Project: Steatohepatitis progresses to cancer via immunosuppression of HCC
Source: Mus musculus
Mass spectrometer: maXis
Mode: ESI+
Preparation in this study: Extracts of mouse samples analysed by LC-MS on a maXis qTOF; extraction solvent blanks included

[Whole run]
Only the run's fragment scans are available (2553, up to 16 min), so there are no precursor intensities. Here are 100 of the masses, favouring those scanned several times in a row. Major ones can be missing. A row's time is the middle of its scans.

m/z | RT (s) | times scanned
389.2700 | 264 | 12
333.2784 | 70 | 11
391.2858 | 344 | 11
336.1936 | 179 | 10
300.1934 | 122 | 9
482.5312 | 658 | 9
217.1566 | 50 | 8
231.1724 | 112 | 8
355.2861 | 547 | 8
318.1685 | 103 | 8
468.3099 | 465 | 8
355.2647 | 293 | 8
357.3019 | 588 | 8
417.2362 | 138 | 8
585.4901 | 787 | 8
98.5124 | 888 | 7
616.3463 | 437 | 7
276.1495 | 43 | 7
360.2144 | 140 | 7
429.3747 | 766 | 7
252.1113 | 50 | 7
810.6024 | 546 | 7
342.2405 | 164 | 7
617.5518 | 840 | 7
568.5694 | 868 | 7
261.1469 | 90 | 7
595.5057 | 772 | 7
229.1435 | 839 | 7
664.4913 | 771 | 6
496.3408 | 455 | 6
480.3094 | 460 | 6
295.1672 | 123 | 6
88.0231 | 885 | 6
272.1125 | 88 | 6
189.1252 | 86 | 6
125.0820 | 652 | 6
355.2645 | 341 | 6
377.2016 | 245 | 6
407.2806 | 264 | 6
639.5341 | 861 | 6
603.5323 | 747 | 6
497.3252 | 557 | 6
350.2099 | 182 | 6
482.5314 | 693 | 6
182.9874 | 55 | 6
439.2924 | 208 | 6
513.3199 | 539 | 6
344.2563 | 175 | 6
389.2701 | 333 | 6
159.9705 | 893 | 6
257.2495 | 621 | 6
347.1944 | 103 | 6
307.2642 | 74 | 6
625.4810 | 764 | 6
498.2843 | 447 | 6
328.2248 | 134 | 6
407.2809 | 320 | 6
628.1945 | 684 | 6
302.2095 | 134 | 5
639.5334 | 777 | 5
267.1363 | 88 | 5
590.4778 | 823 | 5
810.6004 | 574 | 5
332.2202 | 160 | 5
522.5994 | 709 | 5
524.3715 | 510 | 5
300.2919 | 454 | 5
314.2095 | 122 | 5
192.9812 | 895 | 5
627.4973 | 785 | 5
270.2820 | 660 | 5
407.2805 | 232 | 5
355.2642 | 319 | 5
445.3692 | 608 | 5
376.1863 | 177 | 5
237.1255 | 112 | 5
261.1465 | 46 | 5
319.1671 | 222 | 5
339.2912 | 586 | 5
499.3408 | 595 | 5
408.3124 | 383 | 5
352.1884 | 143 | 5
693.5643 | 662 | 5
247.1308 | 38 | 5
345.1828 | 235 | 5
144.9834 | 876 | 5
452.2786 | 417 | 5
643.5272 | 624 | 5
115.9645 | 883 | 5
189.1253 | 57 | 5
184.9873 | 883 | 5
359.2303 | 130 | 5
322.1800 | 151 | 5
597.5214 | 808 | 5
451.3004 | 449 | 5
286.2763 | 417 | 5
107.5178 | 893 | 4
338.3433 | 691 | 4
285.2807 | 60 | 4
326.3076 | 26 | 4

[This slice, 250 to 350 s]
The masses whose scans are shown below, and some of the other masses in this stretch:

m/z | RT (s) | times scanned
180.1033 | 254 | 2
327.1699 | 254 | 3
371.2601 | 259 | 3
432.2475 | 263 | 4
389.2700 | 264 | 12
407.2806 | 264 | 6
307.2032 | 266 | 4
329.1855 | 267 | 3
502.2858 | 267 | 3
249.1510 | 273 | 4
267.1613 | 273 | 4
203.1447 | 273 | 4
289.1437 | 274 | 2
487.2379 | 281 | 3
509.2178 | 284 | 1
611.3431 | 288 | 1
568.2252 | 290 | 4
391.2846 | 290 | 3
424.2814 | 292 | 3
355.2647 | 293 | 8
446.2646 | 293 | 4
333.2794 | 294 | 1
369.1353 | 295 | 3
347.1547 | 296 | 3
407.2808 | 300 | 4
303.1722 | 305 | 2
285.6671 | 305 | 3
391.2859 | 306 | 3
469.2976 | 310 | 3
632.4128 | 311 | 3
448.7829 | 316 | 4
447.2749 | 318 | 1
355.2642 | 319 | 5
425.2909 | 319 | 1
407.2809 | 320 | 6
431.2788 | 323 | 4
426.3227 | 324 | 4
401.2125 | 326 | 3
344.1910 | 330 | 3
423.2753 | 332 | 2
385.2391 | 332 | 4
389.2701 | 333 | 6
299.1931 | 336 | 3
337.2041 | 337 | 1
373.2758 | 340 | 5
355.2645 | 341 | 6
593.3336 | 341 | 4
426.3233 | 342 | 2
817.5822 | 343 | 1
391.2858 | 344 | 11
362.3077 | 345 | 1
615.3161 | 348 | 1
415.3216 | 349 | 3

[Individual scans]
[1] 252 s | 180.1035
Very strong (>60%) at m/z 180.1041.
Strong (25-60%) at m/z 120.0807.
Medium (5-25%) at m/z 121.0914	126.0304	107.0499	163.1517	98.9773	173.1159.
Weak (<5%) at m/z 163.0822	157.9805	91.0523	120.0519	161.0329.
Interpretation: C10H14NO2+; most likely C10H13NO2 as [M+H]+. No structure assigned.

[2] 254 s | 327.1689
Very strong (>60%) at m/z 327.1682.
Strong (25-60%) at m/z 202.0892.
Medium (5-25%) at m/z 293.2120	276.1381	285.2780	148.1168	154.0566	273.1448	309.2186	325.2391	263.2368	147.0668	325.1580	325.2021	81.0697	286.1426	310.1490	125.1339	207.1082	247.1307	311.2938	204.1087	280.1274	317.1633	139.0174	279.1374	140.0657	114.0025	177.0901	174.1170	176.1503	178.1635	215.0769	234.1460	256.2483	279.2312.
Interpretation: Tentative composition C17H24N2NaO3+. Another ion of the same compound would help confirm this.

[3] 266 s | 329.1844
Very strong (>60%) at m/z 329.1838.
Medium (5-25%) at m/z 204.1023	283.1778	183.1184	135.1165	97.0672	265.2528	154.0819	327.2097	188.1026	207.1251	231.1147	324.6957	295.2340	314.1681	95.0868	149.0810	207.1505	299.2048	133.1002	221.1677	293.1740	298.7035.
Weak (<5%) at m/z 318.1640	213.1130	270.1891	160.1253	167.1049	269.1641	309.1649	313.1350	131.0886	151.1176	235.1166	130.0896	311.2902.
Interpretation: Tentative composition C17H26N2NaO3+. Another ion of the same compound would help confirm this.

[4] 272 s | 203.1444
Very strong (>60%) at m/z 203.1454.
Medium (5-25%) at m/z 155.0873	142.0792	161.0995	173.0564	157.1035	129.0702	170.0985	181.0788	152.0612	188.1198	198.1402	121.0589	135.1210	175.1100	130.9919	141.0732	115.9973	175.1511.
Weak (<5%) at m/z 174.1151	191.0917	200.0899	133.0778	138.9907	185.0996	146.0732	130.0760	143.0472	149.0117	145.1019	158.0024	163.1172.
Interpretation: Tentative composition C14H19O+. This scan alone may not settle the call.

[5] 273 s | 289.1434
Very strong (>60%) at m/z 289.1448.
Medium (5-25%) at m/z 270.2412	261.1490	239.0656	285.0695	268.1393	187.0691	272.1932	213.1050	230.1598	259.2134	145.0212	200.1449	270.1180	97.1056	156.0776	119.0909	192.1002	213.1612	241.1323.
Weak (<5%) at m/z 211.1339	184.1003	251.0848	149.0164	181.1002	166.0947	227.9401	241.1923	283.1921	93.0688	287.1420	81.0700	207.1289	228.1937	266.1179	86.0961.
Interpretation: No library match. Formula: undetermined. Losses from the precursor: CO to 261.1490. Fragments with one fitting formula: 86.0961 C5H12N+. Commonly read as 86.0961 (leucine or isoleucine immonium), though other structures fit.

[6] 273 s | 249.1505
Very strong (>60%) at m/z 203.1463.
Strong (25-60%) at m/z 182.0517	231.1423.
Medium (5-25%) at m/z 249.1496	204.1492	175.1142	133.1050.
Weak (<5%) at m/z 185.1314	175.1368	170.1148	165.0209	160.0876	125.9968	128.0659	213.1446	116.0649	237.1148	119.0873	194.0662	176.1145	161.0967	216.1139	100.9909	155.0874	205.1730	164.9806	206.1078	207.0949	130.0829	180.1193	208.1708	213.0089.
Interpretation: Ion formula C15H21O3+; adduct and structure open. This scan alone may not settle the call.

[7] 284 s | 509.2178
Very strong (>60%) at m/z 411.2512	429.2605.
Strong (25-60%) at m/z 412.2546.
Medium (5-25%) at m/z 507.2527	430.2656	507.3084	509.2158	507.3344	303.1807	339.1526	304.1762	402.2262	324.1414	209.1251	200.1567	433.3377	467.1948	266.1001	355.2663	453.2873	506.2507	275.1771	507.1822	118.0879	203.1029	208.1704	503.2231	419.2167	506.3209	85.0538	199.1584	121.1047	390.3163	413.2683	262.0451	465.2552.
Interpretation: Tentative composition C24H38NaO8S+.
Peak formulas, by exact mass: 509.2158 = C24H38NaO8S+ precursor; 429.2605 = C24H38NaO5+ loss of SO3; 413.2683 = C24H38NaO4+ loss of O4S; 411.2512 = C24H36NaO4+ loss of H2O4S; 203.1029 = C11H16NaO2+

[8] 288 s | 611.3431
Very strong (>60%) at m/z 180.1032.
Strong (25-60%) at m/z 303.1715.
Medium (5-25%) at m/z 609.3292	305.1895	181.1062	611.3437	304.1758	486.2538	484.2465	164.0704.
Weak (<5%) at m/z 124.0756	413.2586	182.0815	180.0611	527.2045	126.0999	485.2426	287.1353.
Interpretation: C33H47N4O7+; most likely C33H46N4O7 as [M+H]+. No structure assigned.
Peak formulas, by exact mass: 611.3437 = C33H47N4O7+ precursor; 486.2538 = C27H36NO7+ loss of C6H11N3; 303.1715 = C17H23N2O3+; 180.1032 = C10H14NO2+; 164.0704 = C9H10NO2+; 124.0756 = C7H10NO+

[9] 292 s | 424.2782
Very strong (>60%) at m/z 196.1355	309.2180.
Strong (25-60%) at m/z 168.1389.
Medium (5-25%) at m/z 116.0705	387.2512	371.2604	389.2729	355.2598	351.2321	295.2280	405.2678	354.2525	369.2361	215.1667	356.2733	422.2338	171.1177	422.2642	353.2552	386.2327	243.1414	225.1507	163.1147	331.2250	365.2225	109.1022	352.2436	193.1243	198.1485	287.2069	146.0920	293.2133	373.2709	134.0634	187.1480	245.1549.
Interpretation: C22H38N3O5+; most likely C22H37N3O5 as [M+H]+. No structure assigned. This scan alone may not settle the call.
Peak formulas, by exact mass: 369.2361 = C19H33N2O5+ loss of C3H5N; 355.2598 = C19H35N2O4+ loss of C3H3NO; 352.2436 = C22H30N3O+; 309.2180 = C17H29N2O3+ loss of C5H9NO2; 295.2280 = C18H31O3+ loss of C4H7N3O2; 293.2133 = C18H29O3+ loss of C4H9N3O2; 245.1549 = C16H21O2+ loss of C6H17N3O3; 225.1507 = C13H21O3+ loss of C9H17N3O2; 215.1667 = C12H23O3+; 198.1485 = C11H20NO2+; 196.1355 = C11H18NO2+; 193.1243 = C12H17O2+; 187.1480 = C14H19+; 171.1177 = C13H15+; 168.1389 = C10H18NO+; 146.0920 = C5H12N3O2+; 116.0705 = C5H10NO2+; 109.1022 = C8H13+

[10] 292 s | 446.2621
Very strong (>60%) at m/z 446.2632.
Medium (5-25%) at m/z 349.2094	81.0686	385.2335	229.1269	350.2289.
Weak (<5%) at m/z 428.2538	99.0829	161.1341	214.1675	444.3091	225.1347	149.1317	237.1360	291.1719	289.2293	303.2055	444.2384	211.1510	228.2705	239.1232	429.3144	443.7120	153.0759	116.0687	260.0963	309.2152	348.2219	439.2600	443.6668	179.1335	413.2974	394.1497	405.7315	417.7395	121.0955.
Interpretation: Appears at about the same time as scan 9, and together they fit one molecule, C22H37N3O5, as [M+H]+ there and [M+Na]+ here. That would make the ion C22H37N3NaO5+.
Peak formulas, by exact mass: 446.2632 = C22H37N3NaO5+ precursor; 428.2538 = C22H35N3NaO4+ loss of H2O; 350.2289 = C18H33NNaO4+ loss of C4H4N2O; 348.2219 = C20H30NO4+ loss of C2H7N2NaO; 237.1360 = C14H18N2Na+; 228.2705 = C15H34N+; 211.1510 = C16H19+; 161.1341 = C12H17+; 153.0759 = C5H13O5+

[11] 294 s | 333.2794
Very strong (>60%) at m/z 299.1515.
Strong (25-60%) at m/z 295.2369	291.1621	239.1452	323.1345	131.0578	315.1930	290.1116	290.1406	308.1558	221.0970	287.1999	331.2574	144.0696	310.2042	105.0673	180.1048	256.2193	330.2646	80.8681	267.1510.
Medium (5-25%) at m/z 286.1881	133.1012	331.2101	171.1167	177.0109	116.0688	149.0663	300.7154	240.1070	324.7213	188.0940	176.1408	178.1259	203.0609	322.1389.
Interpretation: Tentative composition C20H38NaO2+. Another ion of the same compound would help confirm this. Some main peaks are unassigned, so the spectrum may be mixed.

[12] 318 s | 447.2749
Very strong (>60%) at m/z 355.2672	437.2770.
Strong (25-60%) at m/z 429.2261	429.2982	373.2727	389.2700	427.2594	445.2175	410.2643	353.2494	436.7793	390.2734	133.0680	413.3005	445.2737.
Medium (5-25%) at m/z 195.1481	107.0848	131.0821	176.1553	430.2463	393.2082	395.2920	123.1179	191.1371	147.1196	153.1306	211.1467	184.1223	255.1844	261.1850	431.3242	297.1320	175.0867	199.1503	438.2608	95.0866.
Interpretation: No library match. Formula: undetermined. Losses from the precursor: NH3 to 430.2463, C2H2O3 to 373.2727. Fragments with one fitting formula: 123.1179 C9H15+, 95.0866 C7H11+.

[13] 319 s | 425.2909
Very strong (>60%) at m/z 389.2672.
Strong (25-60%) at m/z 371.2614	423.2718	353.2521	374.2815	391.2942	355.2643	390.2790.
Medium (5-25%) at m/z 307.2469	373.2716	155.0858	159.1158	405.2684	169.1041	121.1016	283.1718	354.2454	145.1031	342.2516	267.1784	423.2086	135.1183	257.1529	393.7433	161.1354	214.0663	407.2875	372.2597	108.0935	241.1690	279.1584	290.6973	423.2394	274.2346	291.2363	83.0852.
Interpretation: Tentative composition C24H41O6+.

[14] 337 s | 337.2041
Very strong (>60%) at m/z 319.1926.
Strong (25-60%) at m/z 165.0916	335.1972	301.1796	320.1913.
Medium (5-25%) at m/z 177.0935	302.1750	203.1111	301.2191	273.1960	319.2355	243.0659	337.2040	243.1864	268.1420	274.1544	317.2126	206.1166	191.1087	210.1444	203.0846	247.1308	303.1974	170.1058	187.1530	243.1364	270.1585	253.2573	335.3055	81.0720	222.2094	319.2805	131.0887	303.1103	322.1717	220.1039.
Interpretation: Tentative composition C19H29O5+. Another ion of the same compound would help confirm this.
Peak formulas, by exact mass: 337.2040 = C19H29O5+ precursor; 319.1926 = C19H27O4+ loss of H2O; 301.1796 = C19H25O3+ loss of 2 H2O; 247.1308 = C15H19O3+ loss of C4H10O2; 243.1364 = C16H19O2+; 191.1087 = C12H15O2+ loss of C7H14O3; 177.0935 = C11H13O2+ loss of C8H16O3; 165.0916 = C10H13O2+ loss of C9H16O3; 81.0720 = C6H9+

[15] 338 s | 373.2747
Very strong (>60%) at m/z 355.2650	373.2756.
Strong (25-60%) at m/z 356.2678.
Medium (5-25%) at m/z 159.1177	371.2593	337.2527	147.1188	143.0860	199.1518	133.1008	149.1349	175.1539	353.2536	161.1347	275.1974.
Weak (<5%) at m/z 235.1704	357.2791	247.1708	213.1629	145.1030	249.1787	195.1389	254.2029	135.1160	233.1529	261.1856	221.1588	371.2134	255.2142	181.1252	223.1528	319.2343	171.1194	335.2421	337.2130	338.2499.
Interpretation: Ion formula C24H37O3+; adduct and structure open.
Peak formulas, by exact mass: 373.2756 = C24H37O3+ precursor; 355.2650 = C24H35O2+ loss of H2O; 337.2527 = C24H33O+ loss of 2 H2O; 247.1708 = C16H23O2+ loss of C8H14O; 235.1704 = C15H23O2+ loss of C9H14O; 213.1629 = C16H21+ loss of C8H16O3; 195.1389 = C12H19O2+ loss of C12H18O; 161.1347 = C12H17+; 159.1177 = C12H15+; 147.1188 = C11H15+; 145.1030 = C11H13+; 143.0860 = C11H11+; 133.1008 = C10H13+

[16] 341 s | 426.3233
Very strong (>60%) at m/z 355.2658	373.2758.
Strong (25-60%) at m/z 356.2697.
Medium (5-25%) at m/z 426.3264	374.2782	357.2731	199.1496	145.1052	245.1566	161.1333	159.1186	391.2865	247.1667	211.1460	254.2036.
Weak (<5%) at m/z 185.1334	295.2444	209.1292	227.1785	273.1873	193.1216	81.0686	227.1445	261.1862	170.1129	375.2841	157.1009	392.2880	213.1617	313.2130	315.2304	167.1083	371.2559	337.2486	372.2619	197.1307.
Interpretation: Level 3: C24H40O5 | [M+NH4]+ | cholic acid or isomer | CC(CCC(=O)O)C1CCC2C3C(O)CC4CC(O)CCC4(C)C3CC(O)C12C.
Peak formulas, by exact mass: 426.3264 = C24H44NO5+ precursor; 391.2865 = C24H39O4+ loss of H2O + NH3; 373.2758 = C24H37O3+ loss of 2 H2O + NH3; 355.2658 = C24H35O2+; 227.1785 = C17H23+; 227.1445 = C16H19O+; 199.1496 = C15H19+; 185.1334 = C14H17+; 161.1333 = C12H17+; 159.1186 = C12H15+; 157.1009 = C12H13+; 81.0686 = C6H9+

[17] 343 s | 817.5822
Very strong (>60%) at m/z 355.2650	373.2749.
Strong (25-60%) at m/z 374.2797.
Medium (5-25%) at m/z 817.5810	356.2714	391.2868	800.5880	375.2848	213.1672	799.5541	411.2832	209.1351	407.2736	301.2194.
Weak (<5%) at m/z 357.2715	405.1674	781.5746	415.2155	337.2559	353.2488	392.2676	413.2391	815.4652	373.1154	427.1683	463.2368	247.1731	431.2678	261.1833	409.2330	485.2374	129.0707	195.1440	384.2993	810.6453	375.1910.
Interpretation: Appears at about the same time as scan 16, and the two masses fit one molecule, C24H40O5, as [M+NH4]+ there and [2M+H]+ here. So this ion is probably C48H81O10+.
Peak formulas, by exact mass: 817.5810 = C48H81O10+ precursor; 415.2155 = C24H31O6+; 407.2736 = C31H35+; 391.2868 = C24H39O4+; 373.2749 = C24H37O3+; 355.2650 = C24H35O2+; 353.2488 = C24H33O2+; 301.2194 = C20H29O2+; 209.1351 = C16H17+

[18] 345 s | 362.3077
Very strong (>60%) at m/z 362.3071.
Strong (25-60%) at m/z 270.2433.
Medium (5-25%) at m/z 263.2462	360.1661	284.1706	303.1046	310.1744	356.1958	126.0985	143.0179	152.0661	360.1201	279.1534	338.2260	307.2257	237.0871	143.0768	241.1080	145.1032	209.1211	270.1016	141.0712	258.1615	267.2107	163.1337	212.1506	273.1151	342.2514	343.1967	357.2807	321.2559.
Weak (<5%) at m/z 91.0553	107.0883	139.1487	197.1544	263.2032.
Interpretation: Tentative composition C23H40NO2+.

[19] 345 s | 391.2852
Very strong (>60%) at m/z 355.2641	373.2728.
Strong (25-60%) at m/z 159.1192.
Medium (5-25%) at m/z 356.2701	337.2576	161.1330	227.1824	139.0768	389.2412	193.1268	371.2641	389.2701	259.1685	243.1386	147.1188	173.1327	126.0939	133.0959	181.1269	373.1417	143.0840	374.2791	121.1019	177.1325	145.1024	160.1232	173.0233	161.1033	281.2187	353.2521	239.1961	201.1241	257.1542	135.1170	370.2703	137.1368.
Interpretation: Comes out with scan 16, and together they fit one molecule, C24H40O5, as [M+NH4]+ there and [M+H-H2O]+ here. The ion is then C24H39O4+.
Peak formulas, by exact mass: 373.2728 = C24H37O3+ loss of H2O; 355.2641 = C24H35O2+ loss of 2 H2O; 337.2576 = C24H33O+ loss of 3 H2O; 259.1685 = C17H23O2+ loss of C7H16O2; 227.1824 = C17H23+ loss of C7H16O4; 173.1327 = C13H17+; 161.1330 = C12H17+; 159.1192 = C12H15+; 147.1188 = C11H15+; 145.1024 = C11H13+; 139.0768 = C8H11O2+; 135.1170 = C10H15+; 121.1019 = C9H13+

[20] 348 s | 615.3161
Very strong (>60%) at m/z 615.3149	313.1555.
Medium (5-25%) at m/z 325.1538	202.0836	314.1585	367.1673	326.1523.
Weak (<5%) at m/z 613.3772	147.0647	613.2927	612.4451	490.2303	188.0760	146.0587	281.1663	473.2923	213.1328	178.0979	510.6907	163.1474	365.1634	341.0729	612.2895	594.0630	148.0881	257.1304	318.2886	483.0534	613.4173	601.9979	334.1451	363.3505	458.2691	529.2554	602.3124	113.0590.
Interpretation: Tentative composition C33H44N4NaO6+. Class: Tetrapyrroles and derivatives.
Candidates for C33H44N4O6 [M+Na]+, with the chance of each: 0.47 Urobilinogen, CCC1=C(C)C(Cc2[nH]c(Cc3[nH]c(CC4NC(=O)C(C)=C4CC)c(C)c3CCC(=O)O)c(CCC(=O)O)c2C)NC1=O; 0.53 not listed

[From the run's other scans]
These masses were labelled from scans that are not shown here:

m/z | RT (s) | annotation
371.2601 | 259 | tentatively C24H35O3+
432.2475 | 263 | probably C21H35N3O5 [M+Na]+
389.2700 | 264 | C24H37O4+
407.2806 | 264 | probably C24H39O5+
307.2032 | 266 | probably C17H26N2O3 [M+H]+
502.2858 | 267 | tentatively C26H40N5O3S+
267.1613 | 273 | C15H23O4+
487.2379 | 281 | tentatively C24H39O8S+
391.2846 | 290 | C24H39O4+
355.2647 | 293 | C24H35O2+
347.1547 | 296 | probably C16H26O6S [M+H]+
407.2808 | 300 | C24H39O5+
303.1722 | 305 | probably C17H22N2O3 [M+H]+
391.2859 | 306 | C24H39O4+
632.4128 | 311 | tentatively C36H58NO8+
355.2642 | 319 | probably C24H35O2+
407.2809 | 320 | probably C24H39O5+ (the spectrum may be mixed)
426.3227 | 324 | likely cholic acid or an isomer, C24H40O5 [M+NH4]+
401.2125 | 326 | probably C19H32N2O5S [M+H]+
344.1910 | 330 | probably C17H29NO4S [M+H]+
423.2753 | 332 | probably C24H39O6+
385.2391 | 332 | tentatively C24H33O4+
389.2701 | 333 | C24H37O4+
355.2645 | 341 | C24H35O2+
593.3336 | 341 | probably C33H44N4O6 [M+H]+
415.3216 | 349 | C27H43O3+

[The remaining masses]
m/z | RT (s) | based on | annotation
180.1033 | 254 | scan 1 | probably C10H13NO2 [M+H]+
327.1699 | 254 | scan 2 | tentatively C17H24N2NaO3+
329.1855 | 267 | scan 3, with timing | probably [M+Na]+ of the molecule that gives 307.2032 (C17H26N2O3)
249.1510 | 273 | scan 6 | probably C15H21O3+
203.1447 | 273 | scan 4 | tentatively C14H19O+
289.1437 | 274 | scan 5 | unlabelled
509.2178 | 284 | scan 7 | tentatively C24H38NaO8S+
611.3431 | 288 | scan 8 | probably C33H46N4O7 [M+H]+
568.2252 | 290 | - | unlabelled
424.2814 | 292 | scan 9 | probably C22H37N3O5 [M+H]+
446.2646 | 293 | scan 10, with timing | probably [M+Na]+ of the molecule that gives 424.2814 (C22H37N3O5)
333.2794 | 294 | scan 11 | tentatively C20H38NaO2+ (the spectrum may be mixed)
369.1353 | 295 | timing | probably [M+Na]+ of the molecule that gives 347.1547 (C16H26O6S)
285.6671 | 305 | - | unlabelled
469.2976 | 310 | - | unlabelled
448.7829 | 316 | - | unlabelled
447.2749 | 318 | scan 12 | unlabelled
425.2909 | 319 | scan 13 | tentatively C24H41O6+
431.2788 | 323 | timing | probably [M+Na]+ of the molecule that gives 426.3227 (likely cholic acid or an isomer)
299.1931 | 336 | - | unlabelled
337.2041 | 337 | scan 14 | tentatively C19H29O5+
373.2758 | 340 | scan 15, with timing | probably [M+H-2H2O]+ of the molecule that gives 426.3233 (tentatively cholic acid or an isomer)
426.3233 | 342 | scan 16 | tentatively cholic acid or an isomer, C24H40O5 [M+NH4]+
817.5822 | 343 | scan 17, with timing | probably [2M+H]+ of the molecule that gives 426.3233 (tentatively cholic acid or an isomer)
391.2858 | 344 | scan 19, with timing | probably [M+H-H2O]+ of the molecule that gives 426.3233 (tentatively cholic acid or an isomer)
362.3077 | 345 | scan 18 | tentatively C23H40NO2+
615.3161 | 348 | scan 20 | tentatively C33H44N4NaO6+

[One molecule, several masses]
- At 266 s, 2 masses probably come from one molecule, C17H26N2O3: 307.2032 [M+H]+ and 329.1855 [M+Na]+.
- At 292 s, 2 masses probably come from one molecule, C22H37N3O5: 424.2814 [M+H]+ and 446.2646 [M+Na]+.
- At 296 s, 2 masses probably come from one molecule, C16H26O6S: 347.1547 [M+H]+ and 369.1353 [M+Na]+.
- At 324 s, 2 masses probably come from one molecule, likely cholic acid or an isomer (C24H40O5): 426.3227 [M+NH4]+ and 431.2788 [M+Na]+.
- At 342 s, 4 masses probably come from one molecule, tentatively cholic acid or an isomer (C24H40O5): 426.3233 [M+NH4]+, 391.2858 [M+H-H2O]+, 373.2758 [M+H-2H2O]+ and 817.5822 [2M+H]+.